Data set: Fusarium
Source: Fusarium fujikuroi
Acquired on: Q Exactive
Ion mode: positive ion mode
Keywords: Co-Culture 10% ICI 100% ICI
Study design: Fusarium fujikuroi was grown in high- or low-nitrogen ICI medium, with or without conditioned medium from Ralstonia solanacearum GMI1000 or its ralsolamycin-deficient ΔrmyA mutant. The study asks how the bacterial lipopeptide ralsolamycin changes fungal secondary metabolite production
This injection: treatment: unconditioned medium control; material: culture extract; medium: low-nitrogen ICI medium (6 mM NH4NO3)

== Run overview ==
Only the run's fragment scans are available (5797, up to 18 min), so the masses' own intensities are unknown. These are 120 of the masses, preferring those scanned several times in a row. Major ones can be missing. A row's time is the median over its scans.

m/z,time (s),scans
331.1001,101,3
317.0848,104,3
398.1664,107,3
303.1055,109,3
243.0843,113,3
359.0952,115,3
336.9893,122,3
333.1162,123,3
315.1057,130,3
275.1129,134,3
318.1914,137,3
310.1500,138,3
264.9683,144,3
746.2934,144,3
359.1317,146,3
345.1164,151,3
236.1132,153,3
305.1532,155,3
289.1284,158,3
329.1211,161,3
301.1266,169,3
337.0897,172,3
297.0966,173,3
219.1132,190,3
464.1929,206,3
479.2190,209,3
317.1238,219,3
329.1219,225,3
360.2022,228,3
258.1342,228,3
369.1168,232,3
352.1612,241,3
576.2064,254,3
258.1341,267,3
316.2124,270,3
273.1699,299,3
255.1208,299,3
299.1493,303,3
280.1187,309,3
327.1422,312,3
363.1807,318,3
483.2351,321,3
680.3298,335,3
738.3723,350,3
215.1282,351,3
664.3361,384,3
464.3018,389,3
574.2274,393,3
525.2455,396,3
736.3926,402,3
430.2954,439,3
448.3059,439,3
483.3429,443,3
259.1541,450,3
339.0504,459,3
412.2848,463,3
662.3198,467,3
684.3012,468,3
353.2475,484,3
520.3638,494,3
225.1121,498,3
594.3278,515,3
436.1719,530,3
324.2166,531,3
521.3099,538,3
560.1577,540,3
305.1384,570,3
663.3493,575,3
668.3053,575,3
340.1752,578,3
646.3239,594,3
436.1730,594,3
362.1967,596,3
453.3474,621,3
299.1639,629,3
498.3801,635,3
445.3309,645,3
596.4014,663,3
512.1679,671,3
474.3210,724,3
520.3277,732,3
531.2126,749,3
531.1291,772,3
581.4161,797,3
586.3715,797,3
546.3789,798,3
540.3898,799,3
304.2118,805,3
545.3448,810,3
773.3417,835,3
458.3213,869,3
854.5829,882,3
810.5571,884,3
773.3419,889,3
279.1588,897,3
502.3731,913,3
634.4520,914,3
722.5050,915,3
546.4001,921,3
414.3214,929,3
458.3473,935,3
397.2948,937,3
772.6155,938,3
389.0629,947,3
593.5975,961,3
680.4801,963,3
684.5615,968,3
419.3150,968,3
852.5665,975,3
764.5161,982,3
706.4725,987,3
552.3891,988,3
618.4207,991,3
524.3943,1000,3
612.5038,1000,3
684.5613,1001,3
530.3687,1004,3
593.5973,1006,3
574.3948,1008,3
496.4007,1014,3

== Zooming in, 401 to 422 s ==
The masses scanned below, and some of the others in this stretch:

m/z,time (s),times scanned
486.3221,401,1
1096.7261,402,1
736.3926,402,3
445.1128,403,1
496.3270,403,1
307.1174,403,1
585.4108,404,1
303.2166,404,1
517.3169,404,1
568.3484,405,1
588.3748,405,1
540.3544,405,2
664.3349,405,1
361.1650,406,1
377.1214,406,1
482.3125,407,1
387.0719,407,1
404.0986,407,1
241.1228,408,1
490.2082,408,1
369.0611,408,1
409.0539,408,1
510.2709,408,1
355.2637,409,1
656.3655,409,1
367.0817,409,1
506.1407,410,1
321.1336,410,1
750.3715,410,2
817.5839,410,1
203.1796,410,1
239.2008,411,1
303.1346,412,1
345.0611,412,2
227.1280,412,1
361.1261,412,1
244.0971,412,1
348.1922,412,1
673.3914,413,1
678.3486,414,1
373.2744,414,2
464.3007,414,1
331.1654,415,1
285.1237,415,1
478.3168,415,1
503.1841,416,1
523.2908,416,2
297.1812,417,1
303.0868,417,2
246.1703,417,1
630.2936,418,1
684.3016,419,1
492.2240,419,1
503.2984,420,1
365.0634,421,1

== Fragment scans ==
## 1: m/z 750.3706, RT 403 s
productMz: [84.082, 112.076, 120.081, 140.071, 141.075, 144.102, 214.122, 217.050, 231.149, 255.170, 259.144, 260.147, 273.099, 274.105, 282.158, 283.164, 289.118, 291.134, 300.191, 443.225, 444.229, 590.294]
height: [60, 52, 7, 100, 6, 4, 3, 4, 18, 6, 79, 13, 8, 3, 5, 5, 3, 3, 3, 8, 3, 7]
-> By mass alone: 120.081 C8H10N+, 84.082 C5H10N+. Possible markers: 84.082 (lysine or pipecolate immonium).

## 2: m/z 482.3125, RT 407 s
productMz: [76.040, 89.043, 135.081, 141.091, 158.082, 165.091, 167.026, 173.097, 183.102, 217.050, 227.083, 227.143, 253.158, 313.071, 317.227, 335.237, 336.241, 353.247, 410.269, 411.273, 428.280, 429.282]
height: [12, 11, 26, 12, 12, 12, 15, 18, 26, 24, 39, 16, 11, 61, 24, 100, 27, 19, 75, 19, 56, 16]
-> By mass alone: 76.040 C2H6NO2+.

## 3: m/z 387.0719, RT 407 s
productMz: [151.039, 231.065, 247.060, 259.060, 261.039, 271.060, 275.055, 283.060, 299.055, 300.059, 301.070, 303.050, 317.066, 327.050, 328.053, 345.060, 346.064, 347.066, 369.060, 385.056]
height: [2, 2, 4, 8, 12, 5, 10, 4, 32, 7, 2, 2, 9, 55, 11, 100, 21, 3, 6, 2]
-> Tentative composition C19H15O9+.
Annotated peaks: 369.060 C19H13O8+ loss of H2O; 345.060 C17H13O8+ loss of C2H2O; 327.050 C17H11O7+ loss of C2H4O2; 317.066 C16H13O7+ loss of C3H2O2; 299.055 C16H11O6+ loss of C3H4O3; 283.060 C16H11O5+ loss of C3H4O4; 275.055 C14H11O6+ loss of C5H4O3; 271.060 C15H11O5+ loss of C4H4O4; 261.039 C13H9O6+ loss of C6H6O3; 259.060 C14H11O5+ loss of C5H4O4

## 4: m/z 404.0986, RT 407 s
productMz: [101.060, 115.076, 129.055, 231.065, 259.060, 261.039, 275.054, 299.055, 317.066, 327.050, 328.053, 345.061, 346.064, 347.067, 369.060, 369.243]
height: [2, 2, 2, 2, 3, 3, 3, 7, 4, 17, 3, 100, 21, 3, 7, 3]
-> Tentative composition C19H18NO9+. This ion alone may not settle the call.
Annotated peaks: 369.060 C19H13O8+ loss of H2O + NH3; 345.061 C17H13O8+ loss of C2H5NO; 327.050 C17H11O7+ loss of C2H7NO2; 299.055 C16H11O6+ loss of C3H7NO3

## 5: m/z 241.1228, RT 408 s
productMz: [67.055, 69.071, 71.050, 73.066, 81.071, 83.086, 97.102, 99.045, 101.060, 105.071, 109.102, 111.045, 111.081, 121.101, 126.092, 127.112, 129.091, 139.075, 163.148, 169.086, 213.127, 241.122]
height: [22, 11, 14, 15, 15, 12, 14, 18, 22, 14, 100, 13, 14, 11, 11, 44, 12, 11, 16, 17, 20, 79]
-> Level 4: C16H17O2+.
Annotated peaks: 241.122 C16H17O2+ (precursor); 213.127 C15H17O+ loss of CO; 139.075 C8H11O2+ loss of C8H6; 121.101 C9H13+ loss of C7H4O2; 111.081 C7H11O+ loss of C9H6O; 111.045 C6H7O2+ loss of C10H10; 109.102 C8H13+ loss of C8H4O2; 105.071 C8H9+ loss of C8H8O2; 101.060 C5H9O2+ loss of C11H8; 99.045 C5H7O2+ loss of C11H10; 83.086 C6H11+ loss of C10H6O2; 81.071 C6H9+ loss of C10H8O2; 73.066 C4H9O+ loss of C12H8O; 71.050 C4H7O+ loss of C12H10O; 69.071 C5H9+ loss of C11H8O2; 67.055 C5H7+ loss of C11H10O2

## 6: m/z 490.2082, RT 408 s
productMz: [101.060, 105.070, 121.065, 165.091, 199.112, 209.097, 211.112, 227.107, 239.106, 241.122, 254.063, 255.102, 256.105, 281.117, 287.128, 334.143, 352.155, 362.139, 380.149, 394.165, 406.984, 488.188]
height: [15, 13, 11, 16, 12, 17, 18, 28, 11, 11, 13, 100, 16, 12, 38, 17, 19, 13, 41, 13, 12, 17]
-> Neutral losses: C8H13NO5 to 287.128. By mass alone: 105.070 C8H9+, 101.060 C5H9O2+. Tentative formulas, best first: C25H32NO9+ 0.29.

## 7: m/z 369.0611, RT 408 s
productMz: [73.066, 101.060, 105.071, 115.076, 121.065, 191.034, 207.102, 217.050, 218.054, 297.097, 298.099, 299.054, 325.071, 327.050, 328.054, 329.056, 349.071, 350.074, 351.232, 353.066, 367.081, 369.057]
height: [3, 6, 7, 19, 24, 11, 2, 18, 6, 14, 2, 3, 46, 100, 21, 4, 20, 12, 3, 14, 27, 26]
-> Tentative composition C19H13O8+. This ion alone may not settle the call.
Annotated peaks: 327.050 C17H11O7+ loss of C2H2O; 325.071 C18H13O6+ loss of CO2; 217.050 C12H9O4+ loss of C7H4O4; 191.034 C10H7O4+ loss of C9H6O4

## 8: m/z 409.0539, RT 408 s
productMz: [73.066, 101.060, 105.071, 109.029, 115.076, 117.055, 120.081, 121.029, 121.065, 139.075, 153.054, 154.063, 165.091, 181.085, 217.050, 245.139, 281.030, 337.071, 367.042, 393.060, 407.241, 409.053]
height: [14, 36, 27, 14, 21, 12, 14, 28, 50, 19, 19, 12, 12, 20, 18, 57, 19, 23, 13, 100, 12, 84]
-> By mass alone: 120.081 C8H10N+, 117.055 C5H9O3+, 115.076 C6H11O2+, 109.029 C6H5O2+, 105.071 C8H9+, 101.060 C5H9O2+, 73.066 C4H9O+.

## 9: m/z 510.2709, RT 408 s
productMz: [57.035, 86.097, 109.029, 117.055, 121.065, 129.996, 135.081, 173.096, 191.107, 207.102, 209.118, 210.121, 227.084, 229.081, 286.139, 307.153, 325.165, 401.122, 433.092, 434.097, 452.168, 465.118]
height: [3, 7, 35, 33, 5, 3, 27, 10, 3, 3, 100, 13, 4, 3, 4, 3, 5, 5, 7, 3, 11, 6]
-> Likely formula C26H36O9 ([M+NH4]+, ion C26H40NO9+). Likely class: Benzene and substituted derivatives.
Annotated peaks: 325.165 C17H25O6+ loss of C9H15NO3; 209.118 C12H17O3+; 173.096 C12H13O+; 135.081 C9H11O+; 121.065 C8H9O+; 117.055 C5H9O3+; 109.029 C6H5O2+

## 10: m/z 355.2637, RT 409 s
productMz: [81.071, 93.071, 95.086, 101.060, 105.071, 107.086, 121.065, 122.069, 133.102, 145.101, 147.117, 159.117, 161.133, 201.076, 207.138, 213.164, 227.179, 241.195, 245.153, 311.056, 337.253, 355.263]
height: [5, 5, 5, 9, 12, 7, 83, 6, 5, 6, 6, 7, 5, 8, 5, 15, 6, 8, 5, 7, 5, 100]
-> Composition C24H35O2+; not identified further. Likely class: Steroids and steroid derivatives.
Annotated peaks: 355.263 C24H35O2+ (precursor); 337.253 C24H33O+ loss of H2O; 245.153 C16H21O2+ loss of C8H14; 241.195 C18H25+ loss of C6H10O2; 227.179 C17H23+ loss of C7H12O2; 213.164 C16H21+ loss of C8H14O2; 207.138 C13H19O2+ loss of C11H16; 161.133 C12H17+ loss of C12H18O2; 159.117 C12H15+ loss of C12H20O2; 147.117 C11H15+; 145.101 C11H13+; 133.102 C10H13+; 121.065 C8H9O+; 107.086 C8H11+; 105.071 C8H9+; 101.060 C5H9O2+; 95.086 C7H11+; 93.071 C7H9+; 81.071 C6H9+

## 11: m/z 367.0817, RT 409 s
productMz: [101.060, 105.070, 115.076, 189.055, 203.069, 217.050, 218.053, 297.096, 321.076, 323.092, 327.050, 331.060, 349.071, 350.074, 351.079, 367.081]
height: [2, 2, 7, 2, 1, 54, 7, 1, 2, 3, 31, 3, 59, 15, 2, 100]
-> Tentative formulas, best first: C20H15O7+ 0.89. Assuming C20H15O7+: fragment formulas: 349.071 C20H13O6+, 331.060 C20H11O5+, 327.050 C17H11O7+, 323.092 C19H15O5+, 217.050 C12H9O4+.

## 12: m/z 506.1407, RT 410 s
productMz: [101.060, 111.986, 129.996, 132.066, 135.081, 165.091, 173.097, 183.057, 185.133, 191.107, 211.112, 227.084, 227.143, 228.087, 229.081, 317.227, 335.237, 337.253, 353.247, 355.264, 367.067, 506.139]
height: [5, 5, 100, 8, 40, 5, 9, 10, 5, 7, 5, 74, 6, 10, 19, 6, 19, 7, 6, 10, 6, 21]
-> By mass alone: 132.066 C5H10NO3+, 101.060 C5H9O2+. Tentative formulas, best first: C23H28N3O6S2+ 0.10.

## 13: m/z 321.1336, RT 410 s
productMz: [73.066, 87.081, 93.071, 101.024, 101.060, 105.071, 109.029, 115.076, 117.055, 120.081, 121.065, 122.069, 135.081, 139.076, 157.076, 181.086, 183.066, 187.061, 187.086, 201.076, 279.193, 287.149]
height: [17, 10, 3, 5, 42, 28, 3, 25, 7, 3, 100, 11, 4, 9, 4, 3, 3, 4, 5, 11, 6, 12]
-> Tentative formulas, best first: C17H21O6+ 0.70. The first would be C17H20O6 as [M+H]+. Assuming C17H21O6+: assigned product ions: 201.076 C9H13O5+, 139.076 C8H11O2+, 135.081 C9H11O+, 121.065 C8H9O+, 117.055 C5H9O3+, 115.076 C6H11O2+, 105.071 C8H9+, 101.060 C5H9O2+, 101.024 C4H5O3+, 87.081 C5H11O+, 73.066 C4H9O+.

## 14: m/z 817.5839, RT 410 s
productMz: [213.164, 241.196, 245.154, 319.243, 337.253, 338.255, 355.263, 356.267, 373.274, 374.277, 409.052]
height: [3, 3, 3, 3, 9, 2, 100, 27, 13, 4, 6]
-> Composition C48H81O10+; not identified further. Likely class: Steroids and steroid derivatives.
Annotated peaks: 373.274 C24H37O3+; 355.263 C24H35O2+; 337.253 C24H33O+

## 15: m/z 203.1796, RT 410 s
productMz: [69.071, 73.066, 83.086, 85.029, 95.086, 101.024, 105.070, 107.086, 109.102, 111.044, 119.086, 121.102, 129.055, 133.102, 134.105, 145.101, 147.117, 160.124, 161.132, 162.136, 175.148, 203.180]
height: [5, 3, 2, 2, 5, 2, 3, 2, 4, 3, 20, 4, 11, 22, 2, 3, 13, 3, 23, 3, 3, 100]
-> Composition C15H23+; not identified further.
Annotated peaks: 203.180 C15H23+ (precursor); 175.148 C13H19+ loss of C2H4; 161.132 C12H17+ loss of C3H6; 160.124 C12H16+•; 147.117 C11H15+ loss of C4H8; 145.101 C11H13+ loss of C4H10; 133.102 C10H13+ loss of C5H10; 121.102 C9H13+ loss of C6H10; 119.086 C9H11+ loss of C6H12; 109.102 C8H13+ loss of C7H10; 107.086 C8H11+ loss of C7H12; 105.070 C8H9+ loss of C7H14; 95.086 C7H11+ loss of C8H12; 83.086 C6H11+ loss of C9H12; 69.071 C5H9+ loss of C10H14

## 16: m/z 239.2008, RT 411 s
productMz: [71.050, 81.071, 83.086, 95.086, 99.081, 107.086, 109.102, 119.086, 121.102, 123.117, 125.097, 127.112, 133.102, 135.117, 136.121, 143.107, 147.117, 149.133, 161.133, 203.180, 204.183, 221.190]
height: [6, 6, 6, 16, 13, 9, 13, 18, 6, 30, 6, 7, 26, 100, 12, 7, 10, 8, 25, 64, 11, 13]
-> Likely formula C15H26O2 ([M+H]+, ion C15H27O2+).
Chance of each structure for C15H26O2 [M+H]+: Bisabolol oxide A, CC1=CCC(C2(C)CCC(O)C(C)(C)O2)CC1: 0.22; Bisabolol oxide B, CC1=CCC(C2(C)CCC(C(C)(C)O)O2)CC1: 0.07; Armillariol A, CC1=CCC(C(C)=CCC(O)C(C)(C)O)CC1: 0.05; none of these: 0.66
Annotated peaks: 221.190 C15H25O+ loss of H2O; 203.180 C15H23+ loss of 2 H2O; 161.133 C12H17+; 149.133 C11H17+ loss of C4H10O2; 143.107 C8H15O2+ loss of C7H12; 135.117 C10H15+ loss of C5H12O2; 127.112 C8H15O+ loss of C7H12O; 125.097 C8H13O+ loss of C7H14O; 123.117 C9H15+ loss of C6H12O2; 121.102 C9H13+ loss of C6H14O2; 119.086 C9H11+; 109.102 C8H13+ loss of C7H14O2; 107.086 C8H11+ loss of C7H16O2; 99.081 C6H11O+ loss of C9H16O; 95.086 C7H11+ loss of C8H16O2; 83.086 C6H11+ loss of C9H16O2; 81.071 C6H9+ loss of C9H18O2; 71.050 C4H7O+ loss of C11H20O

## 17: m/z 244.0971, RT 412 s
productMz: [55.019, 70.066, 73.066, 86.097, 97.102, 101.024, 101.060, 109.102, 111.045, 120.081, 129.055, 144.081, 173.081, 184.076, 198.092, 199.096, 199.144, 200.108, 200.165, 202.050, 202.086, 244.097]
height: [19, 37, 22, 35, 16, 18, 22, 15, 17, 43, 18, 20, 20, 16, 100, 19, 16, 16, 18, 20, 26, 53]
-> Tentative composition C14H14NO3+.
Annotated peaks: 244.097 C14H14NO3+ (precursor); 202.086 C12H12NO2+ loss of C2H2O; 202.050 C11H8NO3+ loss of C3H6; 200.108 C13H14NO+ loss of CO2; 198.092 C13H12NO+ loss of CH2O2; 184.076 C12H10NO+ loss of C2H4O2; 144.081 C10H10N+ loss of C4H4O3; 129.055 C6H9O3+ loss of C8H5N; 120.081 C8H10N+ loss of C6H4O3; 111.045 C6H7O2+ loss of C8H7NO; 101.060 C5H9O2+ loss of C9H5NO; 101.024 C4H5O3+ loss of C10H9N; 73.066 C4H9O+ loss of C10H5NO2; 70.066 C4H8N+ loss of C10H6O3; 55.019 C3H3O+ loss of C11H11NO2

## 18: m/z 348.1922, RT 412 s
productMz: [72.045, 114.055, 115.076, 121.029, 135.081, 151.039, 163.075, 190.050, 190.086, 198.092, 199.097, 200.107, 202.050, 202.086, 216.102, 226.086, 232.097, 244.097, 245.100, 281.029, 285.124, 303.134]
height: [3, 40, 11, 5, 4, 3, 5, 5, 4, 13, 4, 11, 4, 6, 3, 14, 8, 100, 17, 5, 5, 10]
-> Tentative composition C18H26N3O4+. This ion alone may not settle the call.
Annotated peaks: 303.134 C16H19N2O4+ loss of C2H7N; 285.124 C16H17N2O3+; 244.097 C14H14NO3+ loss of C4H12N2O; 232.097 C13H14NO3+ loss of C5H12N2O; 202.086 C12H12NO2+ loss of C6H14N2O2; 200.107 C13H14NO+ loss of C5H12N2O3; 198.092 C13H12NO+ loss of C5H14N2O3; 190.050 C10H8NO3+ loss of C8H18N2O; 163.075 C10H11O2+ loss of C8H15N3O2; 121.029 C7H5O2+; 115.076 C6H11O2+; 114.055 C5H8NO2+

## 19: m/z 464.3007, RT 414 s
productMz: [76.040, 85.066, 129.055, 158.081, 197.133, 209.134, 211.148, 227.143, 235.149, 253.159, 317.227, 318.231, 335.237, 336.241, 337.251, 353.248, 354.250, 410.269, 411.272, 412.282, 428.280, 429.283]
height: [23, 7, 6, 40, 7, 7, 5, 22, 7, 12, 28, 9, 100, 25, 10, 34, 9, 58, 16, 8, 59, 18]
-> Likely formula C26H41NO6 ([M+H]+, ion C26H42NO6+). Likely class: Steroids and steroid derivatives.
Chance of each structure for C26H41NO6 [M+H]+: 7-oxo-glycodeoxycholate, CC(CCC(=O)NCC(=O)O)C1CCC2C3C(=O)CC4CC(O)CCC4(C)C3CC(O)C12C: 0.51; none of these: 0.49
Annotated peaks: 428.280 C26H38NO4+ loss of 2 H2O; 410.269 C26H36NO3+ loss of 3 H2O; 353.248 C24H33O2+; 335.237 C24H31O+; 317.227 C24H29+; 253.159 C18H21O+; 235.149 C18H19+; 227.143 C16H19O+; 211.148 C16H19+; 209.134 C16H17+; 197.133 C15H17+; 158.081 C7H12NO3+; 129.055 C6H9O3+; 85.066 C5H9O+; 76.040 C2H6NO2+

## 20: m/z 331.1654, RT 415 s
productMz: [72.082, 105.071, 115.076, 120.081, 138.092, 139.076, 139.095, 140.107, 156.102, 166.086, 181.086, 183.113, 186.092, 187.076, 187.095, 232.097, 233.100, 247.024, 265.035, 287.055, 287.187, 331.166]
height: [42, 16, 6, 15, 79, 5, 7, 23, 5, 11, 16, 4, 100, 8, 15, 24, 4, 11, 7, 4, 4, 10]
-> Composition C18H23N2O4+; not identified further. Likely class: Carboxylic acids and derivatives.
Annotated peaks: 331.166 C18H23N2O4+ (precursor); 232.097 C13H14NO3+ loss of C5H9NO; 187.076 C12H11O2+ loss of C6H12N2O2; 186.092 C12H12NO+ loss of C6H11NO3; 183.113 C9H15N2O2+ loss of C9H8O2; 181.086 C10H13O3+ loss of C8H10N2O; 166.086 C9H12NO2+ loss of C9H11NO2; 156.102 C8H14NO2+ loss of C10H9NO2; 140.107 C8H14NO+ loss of C10H9NO3; 139.076 C8H11O2+ loss of C10H12N2O2; 138.092 C8H12NO+ loss of C10H11NO3; 120.081 C8H10N+; 115.076 C6H11O2+; 105.071 C8H9+; 72.082 C4H10N+

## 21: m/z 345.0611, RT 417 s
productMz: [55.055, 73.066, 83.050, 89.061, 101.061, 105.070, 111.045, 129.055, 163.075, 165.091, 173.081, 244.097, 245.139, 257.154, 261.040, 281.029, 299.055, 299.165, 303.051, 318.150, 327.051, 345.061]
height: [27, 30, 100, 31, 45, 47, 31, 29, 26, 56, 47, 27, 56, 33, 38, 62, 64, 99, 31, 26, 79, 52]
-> Neutral losses: H2O to 327.051, C2H2O to 303.051. By mass alone: 129.055 C6H9O3+, 111.045 C6H7O2+, 105.070 C8H9+, 101.061 C5H9O2+, 89.061 C4H9O2+, 83.050 C5H7O+, 73.066 C4H9O+, 55.055 C4H7+. Possible markers: 89.061 (polyethylene glycol unit).

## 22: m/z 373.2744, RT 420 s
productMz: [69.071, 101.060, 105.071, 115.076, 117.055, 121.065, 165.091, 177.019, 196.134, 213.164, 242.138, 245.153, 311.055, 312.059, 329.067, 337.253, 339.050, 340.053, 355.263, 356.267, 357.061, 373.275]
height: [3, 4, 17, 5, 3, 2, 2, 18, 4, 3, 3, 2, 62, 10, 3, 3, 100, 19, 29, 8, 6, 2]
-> Tentative composition C24H37O3+. Much of the strong signal is not assigned to this ion.

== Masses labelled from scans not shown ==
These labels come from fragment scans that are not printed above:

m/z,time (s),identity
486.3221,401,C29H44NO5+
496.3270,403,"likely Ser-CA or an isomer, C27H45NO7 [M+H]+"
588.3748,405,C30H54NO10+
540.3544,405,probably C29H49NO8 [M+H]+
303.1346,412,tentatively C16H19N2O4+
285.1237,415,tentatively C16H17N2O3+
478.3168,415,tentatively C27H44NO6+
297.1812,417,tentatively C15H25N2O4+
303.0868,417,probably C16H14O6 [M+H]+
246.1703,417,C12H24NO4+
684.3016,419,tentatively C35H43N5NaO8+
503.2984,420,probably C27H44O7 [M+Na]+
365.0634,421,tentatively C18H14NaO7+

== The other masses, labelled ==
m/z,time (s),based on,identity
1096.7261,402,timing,probably [2M+NH4]+ of the molecule that gives 540.3544 (C29H49NO8)
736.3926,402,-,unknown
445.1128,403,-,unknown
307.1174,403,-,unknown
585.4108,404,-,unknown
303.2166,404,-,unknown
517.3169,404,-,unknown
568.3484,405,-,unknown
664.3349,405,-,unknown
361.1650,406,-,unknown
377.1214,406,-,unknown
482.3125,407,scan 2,unknown
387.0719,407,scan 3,tentatively C19H15O9+
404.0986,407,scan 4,tentatively C19H18NO9+
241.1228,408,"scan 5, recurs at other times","C16H17O2+ (perhaps background, or a peak's tail)"
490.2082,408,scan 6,unknown
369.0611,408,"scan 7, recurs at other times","tentatively C19H13O8+ (perhaps background, or a peak's tail)"
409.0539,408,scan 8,unknown
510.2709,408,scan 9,probably C26H36O9 [M+NH4]+
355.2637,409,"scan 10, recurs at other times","C24H35O2+ (perhaps background, or a peak's tail)"
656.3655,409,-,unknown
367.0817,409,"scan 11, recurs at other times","unknown (perhaps background, or a peak's tail)"
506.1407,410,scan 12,unknown
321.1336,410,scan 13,unknown
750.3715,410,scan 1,unknown
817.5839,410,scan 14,C48H81O10+
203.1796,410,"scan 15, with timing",probably [M+H-2H2O]+ of the molecule that gives 239.2008 (C15H26O2)
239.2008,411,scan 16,probably C15H26O2 [M+H]+
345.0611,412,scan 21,unknown
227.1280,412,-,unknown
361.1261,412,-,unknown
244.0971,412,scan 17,tentatively C14H14NO3+
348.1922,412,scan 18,tentatively C18H26N3O4+
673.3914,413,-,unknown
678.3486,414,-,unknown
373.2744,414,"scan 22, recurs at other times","tentatively C24H37O3+ (the spectrum may be mixed) (perhaps background, or a peak's tail)"
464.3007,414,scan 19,probably C26H41NO6 [M+H]+
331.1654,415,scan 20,C18H23N2O4+
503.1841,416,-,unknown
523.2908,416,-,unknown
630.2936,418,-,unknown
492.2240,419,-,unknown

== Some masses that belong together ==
- At 405 s, 2 masses probably come from one molecule, C29H49NO8: 540.3544 [M+H]+ and 1096.7261 [2M+NH4]+.
- At 411 s, 2 masses probably come from one molecule, C15H26O2: 239.2008 [M+H]+ and 203.1796 [M+H-2H2O]+.